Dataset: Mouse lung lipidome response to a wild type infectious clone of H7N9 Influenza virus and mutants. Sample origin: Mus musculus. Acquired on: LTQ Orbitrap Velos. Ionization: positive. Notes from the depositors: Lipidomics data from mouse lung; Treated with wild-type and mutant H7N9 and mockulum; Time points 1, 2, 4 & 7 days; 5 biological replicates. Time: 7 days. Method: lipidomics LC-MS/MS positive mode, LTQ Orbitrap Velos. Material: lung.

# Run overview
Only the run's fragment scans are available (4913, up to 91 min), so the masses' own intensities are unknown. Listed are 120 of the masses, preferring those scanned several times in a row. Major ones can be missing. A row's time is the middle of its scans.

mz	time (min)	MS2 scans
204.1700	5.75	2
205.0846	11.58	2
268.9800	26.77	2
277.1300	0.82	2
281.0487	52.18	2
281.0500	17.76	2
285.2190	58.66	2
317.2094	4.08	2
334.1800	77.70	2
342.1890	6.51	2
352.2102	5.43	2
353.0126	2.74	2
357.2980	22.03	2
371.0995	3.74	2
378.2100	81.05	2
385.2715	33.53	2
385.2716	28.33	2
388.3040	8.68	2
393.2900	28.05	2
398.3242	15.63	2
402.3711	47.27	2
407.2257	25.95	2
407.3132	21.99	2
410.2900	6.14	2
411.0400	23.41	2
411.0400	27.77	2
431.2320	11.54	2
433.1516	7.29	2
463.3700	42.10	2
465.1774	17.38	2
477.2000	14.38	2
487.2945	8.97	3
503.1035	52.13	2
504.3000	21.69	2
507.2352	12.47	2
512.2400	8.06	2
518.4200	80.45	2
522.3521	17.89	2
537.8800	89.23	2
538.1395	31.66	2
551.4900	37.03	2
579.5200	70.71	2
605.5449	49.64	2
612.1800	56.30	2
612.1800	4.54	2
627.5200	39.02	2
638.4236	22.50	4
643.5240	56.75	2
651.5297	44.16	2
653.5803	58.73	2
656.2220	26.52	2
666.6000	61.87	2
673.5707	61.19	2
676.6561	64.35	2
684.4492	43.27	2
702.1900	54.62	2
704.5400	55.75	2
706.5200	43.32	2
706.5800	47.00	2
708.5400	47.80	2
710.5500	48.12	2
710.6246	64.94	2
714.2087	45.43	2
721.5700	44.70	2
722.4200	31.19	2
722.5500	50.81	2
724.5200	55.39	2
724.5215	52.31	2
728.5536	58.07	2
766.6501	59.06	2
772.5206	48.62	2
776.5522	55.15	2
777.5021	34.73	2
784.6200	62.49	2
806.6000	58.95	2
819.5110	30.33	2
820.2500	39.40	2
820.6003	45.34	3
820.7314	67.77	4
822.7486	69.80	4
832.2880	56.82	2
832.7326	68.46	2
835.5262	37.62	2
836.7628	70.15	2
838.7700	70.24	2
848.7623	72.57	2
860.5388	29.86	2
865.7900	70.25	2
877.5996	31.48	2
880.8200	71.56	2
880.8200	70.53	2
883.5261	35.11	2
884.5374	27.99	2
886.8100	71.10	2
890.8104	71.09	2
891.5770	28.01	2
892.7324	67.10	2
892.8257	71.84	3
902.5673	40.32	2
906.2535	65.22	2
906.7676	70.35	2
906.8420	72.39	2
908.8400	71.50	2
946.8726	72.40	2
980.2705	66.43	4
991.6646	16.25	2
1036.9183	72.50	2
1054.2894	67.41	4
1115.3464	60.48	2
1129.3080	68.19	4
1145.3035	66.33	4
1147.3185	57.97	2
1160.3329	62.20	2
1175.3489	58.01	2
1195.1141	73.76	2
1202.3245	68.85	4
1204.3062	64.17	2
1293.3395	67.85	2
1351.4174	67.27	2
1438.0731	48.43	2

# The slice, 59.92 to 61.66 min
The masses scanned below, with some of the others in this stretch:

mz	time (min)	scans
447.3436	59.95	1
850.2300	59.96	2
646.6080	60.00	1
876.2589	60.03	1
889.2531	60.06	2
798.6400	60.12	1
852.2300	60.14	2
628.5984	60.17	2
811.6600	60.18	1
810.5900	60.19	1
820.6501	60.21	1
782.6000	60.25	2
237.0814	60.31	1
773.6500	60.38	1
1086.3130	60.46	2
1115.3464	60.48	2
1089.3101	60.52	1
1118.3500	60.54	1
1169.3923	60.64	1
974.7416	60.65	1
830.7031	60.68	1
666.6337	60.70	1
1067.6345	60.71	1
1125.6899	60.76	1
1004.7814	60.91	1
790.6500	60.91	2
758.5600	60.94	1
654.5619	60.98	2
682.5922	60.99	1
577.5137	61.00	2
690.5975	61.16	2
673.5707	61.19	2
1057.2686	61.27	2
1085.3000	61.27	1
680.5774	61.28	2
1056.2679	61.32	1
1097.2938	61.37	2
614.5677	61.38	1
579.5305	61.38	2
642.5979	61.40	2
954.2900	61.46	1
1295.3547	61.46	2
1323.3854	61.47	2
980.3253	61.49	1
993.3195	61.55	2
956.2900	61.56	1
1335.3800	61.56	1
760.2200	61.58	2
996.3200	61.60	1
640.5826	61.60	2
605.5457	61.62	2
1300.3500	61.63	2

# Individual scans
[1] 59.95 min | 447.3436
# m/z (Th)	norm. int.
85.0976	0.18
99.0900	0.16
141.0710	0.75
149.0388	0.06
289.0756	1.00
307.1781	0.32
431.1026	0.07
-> Tentative composition C28H47O4+. This scan alone may not settle the call. Some main peaks are unassigned, so the spectrum may be mixed.

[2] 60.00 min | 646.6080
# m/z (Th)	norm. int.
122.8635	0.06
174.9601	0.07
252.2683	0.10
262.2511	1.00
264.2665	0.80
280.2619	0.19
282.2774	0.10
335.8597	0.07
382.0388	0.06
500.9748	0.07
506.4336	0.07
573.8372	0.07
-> Fragment formulas: 280.2619 C18H34NO+, 264.2665 C18H34N+, 262.2511 C18H32N+. Fragments are those of a ceramide. Mass fits Cer 42:3;O2, C42H79NO3, as [M+H]+.

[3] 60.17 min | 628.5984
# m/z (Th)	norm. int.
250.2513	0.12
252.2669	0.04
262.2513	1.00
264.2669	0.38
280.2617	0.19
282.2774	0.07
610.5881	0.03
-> Fragments: 264.2669 C18H34N+, 262.2513 C18H32N+. Level 3: Cer 42:3;O2 | C42H79NO3 | [M+H-H2O]+.

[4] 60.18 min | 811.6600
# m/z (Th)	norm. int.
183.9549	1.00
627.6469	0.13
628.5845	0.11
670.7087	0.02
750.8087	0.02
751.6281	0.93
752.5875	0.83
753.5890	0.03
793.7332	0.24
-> Assigned product ions: 752.5875 C42H84NNaO6P+, 751.6281 C44H89NaO5P+, 627.6469 C41H84N2Na+. Tentative composition C45H93N2NaO6P+.

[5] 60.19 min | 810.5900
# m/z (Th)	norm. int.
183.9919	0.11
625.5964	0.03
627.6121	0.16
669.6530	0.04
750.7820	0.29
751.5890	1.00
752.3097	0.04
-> Tentative composition C46H85NO8P+. This scan alone may not settle the call.

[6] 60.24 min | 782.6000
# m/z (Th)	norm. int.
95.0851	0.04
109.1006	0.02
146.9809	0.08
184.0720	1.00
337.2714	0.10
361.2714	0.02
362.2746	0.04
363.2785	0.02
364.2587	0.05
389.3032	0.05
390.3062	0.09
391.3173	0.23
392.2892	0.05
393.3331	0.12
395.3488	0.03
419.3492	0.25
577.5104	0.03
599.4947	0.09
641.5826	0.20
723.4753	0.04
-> Tentative composition C45H85NO7P+. This scan alone may not settle the call.

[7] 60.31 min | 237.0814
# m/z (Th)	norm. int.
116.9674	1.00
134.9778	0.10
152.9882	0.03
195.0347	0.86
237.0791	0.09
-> Likely inorganic or metal-containing ion.

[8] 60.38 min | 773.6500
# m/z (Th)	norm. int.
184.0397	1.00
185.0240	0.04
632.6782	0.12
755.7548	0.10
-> Tentative composition C44H90N2O6P+. This scan alone may not settle the call.

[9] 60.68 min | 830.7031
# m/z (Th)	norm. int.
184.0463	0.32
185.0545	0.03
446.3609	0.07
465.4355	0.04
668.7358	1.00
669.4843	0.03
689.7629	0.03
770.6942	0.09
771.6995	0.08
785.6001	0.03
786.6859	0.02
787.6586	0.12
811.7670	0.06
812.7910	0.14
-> Tentative composition C47H97N3O6P+. Another ion of the same compound would help confirm this.

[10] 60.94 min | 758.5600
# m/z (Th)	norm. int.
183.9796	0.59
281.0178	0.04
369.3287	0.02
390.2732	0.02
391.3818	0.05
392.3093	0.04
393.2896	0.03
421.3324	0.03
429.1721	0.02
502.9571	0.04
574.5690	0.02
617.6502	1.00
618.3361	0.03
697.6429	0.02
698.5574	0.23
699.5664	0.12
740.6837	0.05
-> Tentative composition C40H82NNaO8P+. Another ion of the same compound would help confirm this. Some main peaks are unassigned, so the spectrum may be mixed.

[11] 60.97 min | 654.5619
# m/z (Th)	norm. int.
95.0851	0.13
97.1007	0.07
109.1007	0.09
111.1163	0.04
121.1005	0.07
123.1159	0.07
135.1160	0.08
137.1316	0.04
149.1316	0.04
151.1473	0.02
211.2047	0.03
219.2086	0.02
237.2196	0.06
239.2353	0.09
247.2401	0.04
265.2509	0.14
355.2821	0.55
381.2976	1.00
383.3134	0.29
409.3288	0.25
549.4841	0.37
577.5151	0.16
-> Fragment formulas: 549.4841 C35H65O4+, 381.2976 C23H41O4+, 355.2821 C21H39O4+. Tentative composition C39H76NO6+.

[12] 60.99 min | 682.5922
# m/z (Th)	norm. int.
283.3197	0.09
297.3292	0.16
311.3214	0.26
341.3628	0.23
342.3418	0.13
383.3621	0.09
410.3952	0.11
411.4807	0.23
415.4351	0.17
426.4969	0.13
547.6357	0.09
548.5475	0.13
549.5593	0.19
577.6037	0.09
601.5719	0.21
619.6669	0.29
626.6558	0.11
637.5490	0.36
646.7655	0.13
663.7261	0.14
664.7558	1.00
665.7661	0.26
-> Tentative composition C41H80NO6+. This scan alone may not settle the call.

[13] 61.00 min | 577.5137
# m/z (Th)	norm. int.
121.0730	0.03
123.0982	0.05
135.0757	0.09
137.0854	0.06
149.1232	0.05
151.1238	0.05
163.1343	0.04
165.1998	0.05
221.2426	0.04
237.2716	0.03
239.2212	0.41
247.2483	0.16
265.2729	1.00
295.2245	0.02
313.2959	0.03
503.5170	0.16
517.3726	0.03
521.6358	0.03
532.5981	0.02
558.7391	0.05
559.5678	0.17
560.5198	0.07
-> Ion formula C37H69O4+; adduct and structure open. This scan alone may not settle the call.

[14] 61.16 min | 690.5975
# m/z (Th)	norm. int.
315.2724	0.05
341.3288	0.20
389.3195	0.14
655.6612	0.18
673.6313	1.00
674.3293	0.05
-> Tentative composition C43H80NO5+. This scan alone may not settle the call. Some main peaks are unassigned, so the spectrum may be mixed.

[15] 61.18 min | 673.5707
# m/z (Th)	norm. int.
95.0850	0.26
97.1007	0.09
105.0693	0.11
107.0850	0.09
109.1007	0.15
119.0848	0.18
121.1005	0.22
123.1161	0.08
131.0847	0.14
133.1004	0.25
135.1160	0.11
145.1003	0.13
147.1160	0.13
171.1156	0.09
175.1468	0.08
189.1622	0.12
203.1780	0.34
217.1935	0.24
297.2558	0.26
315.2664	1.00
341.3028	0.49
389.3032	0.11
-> Likely formula C43H76O5 ([M+H]+, ion C43H77O5+). Likely class: Glycerolipids.

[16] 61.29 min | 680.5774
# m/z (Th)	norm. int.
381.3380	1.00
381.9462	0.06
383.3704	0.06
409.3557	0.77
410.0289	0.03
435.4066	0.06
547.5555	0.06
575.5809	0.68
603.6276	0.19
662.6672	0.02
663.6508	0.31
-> Ion formula C41H78NO6+; adduct and structure open. This scan alone may not settle the call.

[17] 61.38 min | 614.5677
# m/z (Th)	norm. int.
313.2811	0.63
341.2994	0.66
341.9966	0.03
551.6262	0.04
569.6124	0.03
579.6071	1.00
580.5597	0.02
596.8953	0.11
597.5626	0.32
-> Tentative composition C37H76NO5+. Some main peaks are unassigned, so the spectrum may be mixed.

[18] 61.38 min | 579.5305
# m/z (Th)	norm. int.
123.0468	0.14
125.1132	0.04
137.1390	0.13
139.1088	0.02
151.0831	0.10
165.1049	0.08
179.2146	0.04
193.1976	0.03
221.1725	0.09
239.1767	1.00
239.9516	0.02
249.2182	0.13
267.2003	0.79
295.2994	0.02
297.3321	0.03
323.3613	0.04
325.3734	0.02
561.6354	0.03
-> Ion formula C37H71O4+; adduct and structure open. This scan alone may not settle the call.

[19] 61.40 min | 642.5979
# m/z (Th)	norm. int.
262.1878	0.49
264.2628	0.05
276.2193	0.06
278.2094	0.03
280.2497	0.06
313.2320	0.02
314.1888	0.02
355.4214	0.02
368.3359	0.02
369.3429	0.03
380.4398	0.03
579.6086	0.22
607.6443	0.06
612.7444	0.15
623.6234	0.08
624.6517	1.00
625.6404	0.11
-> Tentative composition C39H80NO5+. Some main peaks are unassigned, so the spectrum may be mixed.

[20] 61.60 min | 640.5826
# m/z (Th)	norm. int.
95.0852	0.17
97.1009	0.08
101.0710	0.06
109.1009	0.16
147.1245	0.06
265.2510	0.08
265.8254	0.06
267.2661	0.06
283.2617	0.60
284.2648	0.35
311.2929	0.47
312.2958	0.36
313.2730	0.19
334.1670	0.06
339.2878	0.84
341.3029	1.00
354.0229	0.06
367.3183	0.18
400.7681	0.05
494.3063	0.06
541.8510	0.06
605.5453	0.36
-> Peaks explained: 341.3029 C21H41O3+, 339.2878 C21H39O3+. Level 3: DG 18:0_18:1 | C39H74O5 | [M+NH4]+.

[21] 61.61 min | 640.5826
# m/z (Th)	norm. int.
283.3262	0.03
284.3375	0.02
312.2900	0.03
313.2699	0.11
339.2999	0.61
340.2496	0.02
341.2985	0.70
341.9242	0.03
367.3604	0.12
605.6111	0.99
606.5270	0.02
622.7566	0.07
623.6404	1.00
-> Tentative composition C39H78NO5+. Some main peaks are unassigned, so the spectrum may be mixed.

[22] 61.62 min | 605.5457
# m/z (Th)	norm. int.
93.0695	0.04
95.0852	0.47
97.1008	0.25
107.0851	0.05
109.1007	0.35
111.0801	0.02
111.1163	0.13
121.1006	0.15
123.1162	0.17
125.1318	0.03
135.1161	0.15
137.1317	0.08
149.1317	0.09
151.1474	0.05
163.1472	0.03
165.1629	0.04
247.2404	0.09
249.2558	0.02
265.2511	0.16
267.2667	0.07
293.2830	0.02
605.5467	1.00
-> Ion formula C39H73O4+; adduct and structure open. Likely class: Glycerolipids.

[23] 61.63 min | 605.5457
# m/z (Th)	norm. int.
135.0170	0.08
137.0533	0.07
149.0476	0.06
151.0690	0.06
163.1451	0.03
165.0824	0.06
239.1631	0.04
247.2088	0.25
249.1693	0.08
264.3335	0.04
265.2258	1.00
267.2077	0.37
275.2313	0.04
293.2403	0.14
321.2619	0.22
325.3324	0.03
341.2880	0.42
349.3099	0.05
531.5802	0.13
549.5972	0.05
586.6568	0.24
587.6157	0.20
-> Ion formula C39H73O4+; adduct and structure open. This scan alone may not settle the call.

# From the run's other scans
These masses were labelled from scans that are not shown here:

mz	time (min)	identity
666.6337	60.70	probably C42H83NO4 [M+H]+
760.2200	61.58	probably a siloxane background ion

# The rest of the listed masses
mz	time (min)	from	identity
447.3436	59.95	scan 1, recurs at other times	tentatively C28H47O4+ (the spectrum may be mixed) (perhaps background, or a peak's tail)
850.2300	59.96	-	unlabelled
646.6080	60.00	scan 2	Cer 42:3;O2, C42H79NO3 [M+H]+
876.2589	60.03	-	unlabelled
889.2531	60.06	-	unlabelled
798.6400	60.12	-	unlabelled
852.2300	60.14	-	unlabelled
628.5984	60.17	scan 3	Cer 42:3;O2, C42H79NO3 [M+H-H2O]+
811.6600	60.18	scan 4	tentatively C45H93N2NaO6P+
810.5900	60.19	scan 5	tentatively C46H85NO8P+
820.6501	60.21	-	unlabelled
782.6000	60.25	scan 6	tentatively C45H85NO7P+
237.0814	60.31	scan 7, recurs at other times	probably an inorganic or metal-containing ion (perhaps background, or a peak's tail)
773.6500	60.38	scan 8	tentatively C44H90N2O6P+
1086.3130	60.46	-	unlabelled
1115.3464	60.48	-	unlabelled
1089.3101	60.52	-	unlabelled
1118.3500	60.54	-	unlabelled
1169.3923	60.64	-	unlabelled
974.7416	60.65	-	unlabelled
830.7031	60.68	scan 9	tentatively C47H97N3O6P+
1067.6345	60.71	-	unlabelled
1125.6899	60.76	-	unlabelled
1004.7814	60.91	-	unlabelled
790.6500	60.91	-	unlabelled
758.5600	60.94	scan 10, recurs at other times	tentatively C40H82NNaO8P+ (the spectrum may be mixed) (perhaps background, or a peak's tail)
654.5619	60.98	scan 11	tentatively C39H76NO6+
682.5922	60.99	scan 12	tentatively C41H80NO6+
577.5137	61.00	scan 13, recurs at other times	probably C37H69O4+ (perhaps background, or a peak's tail)
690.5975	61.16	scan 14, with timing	probably [M+NH4]+ of the molecule that gives 673.5707 (C43H76O5)
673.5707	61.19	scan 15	probably C43H76O5 [M+H]+
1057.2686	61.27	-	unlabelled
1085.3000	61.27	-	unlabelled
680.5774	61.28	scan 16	probably C41H78NO6+
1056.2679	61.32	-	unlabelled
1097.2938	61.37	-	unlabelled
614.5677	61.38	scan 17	tentatively C37H76NO5+ (the spectrum may be mixed)
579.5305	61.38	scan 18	probably C37H71O4+
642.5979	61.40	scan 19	tentatively C39H80NO5+ (the spectrum may be mixed)
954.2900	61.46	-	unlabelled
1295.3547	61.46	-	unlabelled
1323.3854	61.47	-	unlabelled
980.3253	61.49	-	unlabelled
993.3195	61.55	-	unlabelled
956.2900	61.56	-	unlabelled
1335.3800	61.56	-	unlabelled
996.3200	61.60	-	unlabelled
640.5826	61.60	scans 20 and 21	DG 18:0_18:1, C39H74O5 [M+NH4]+
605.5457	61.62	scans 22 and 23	C39H73O4+
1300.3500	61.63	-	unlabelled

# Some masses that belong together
- At 61.19 min, 2 masses probably come from one molecule, C43H76O5: 673.5707 [M+H]+ and 690.5975 [M+NH4]+.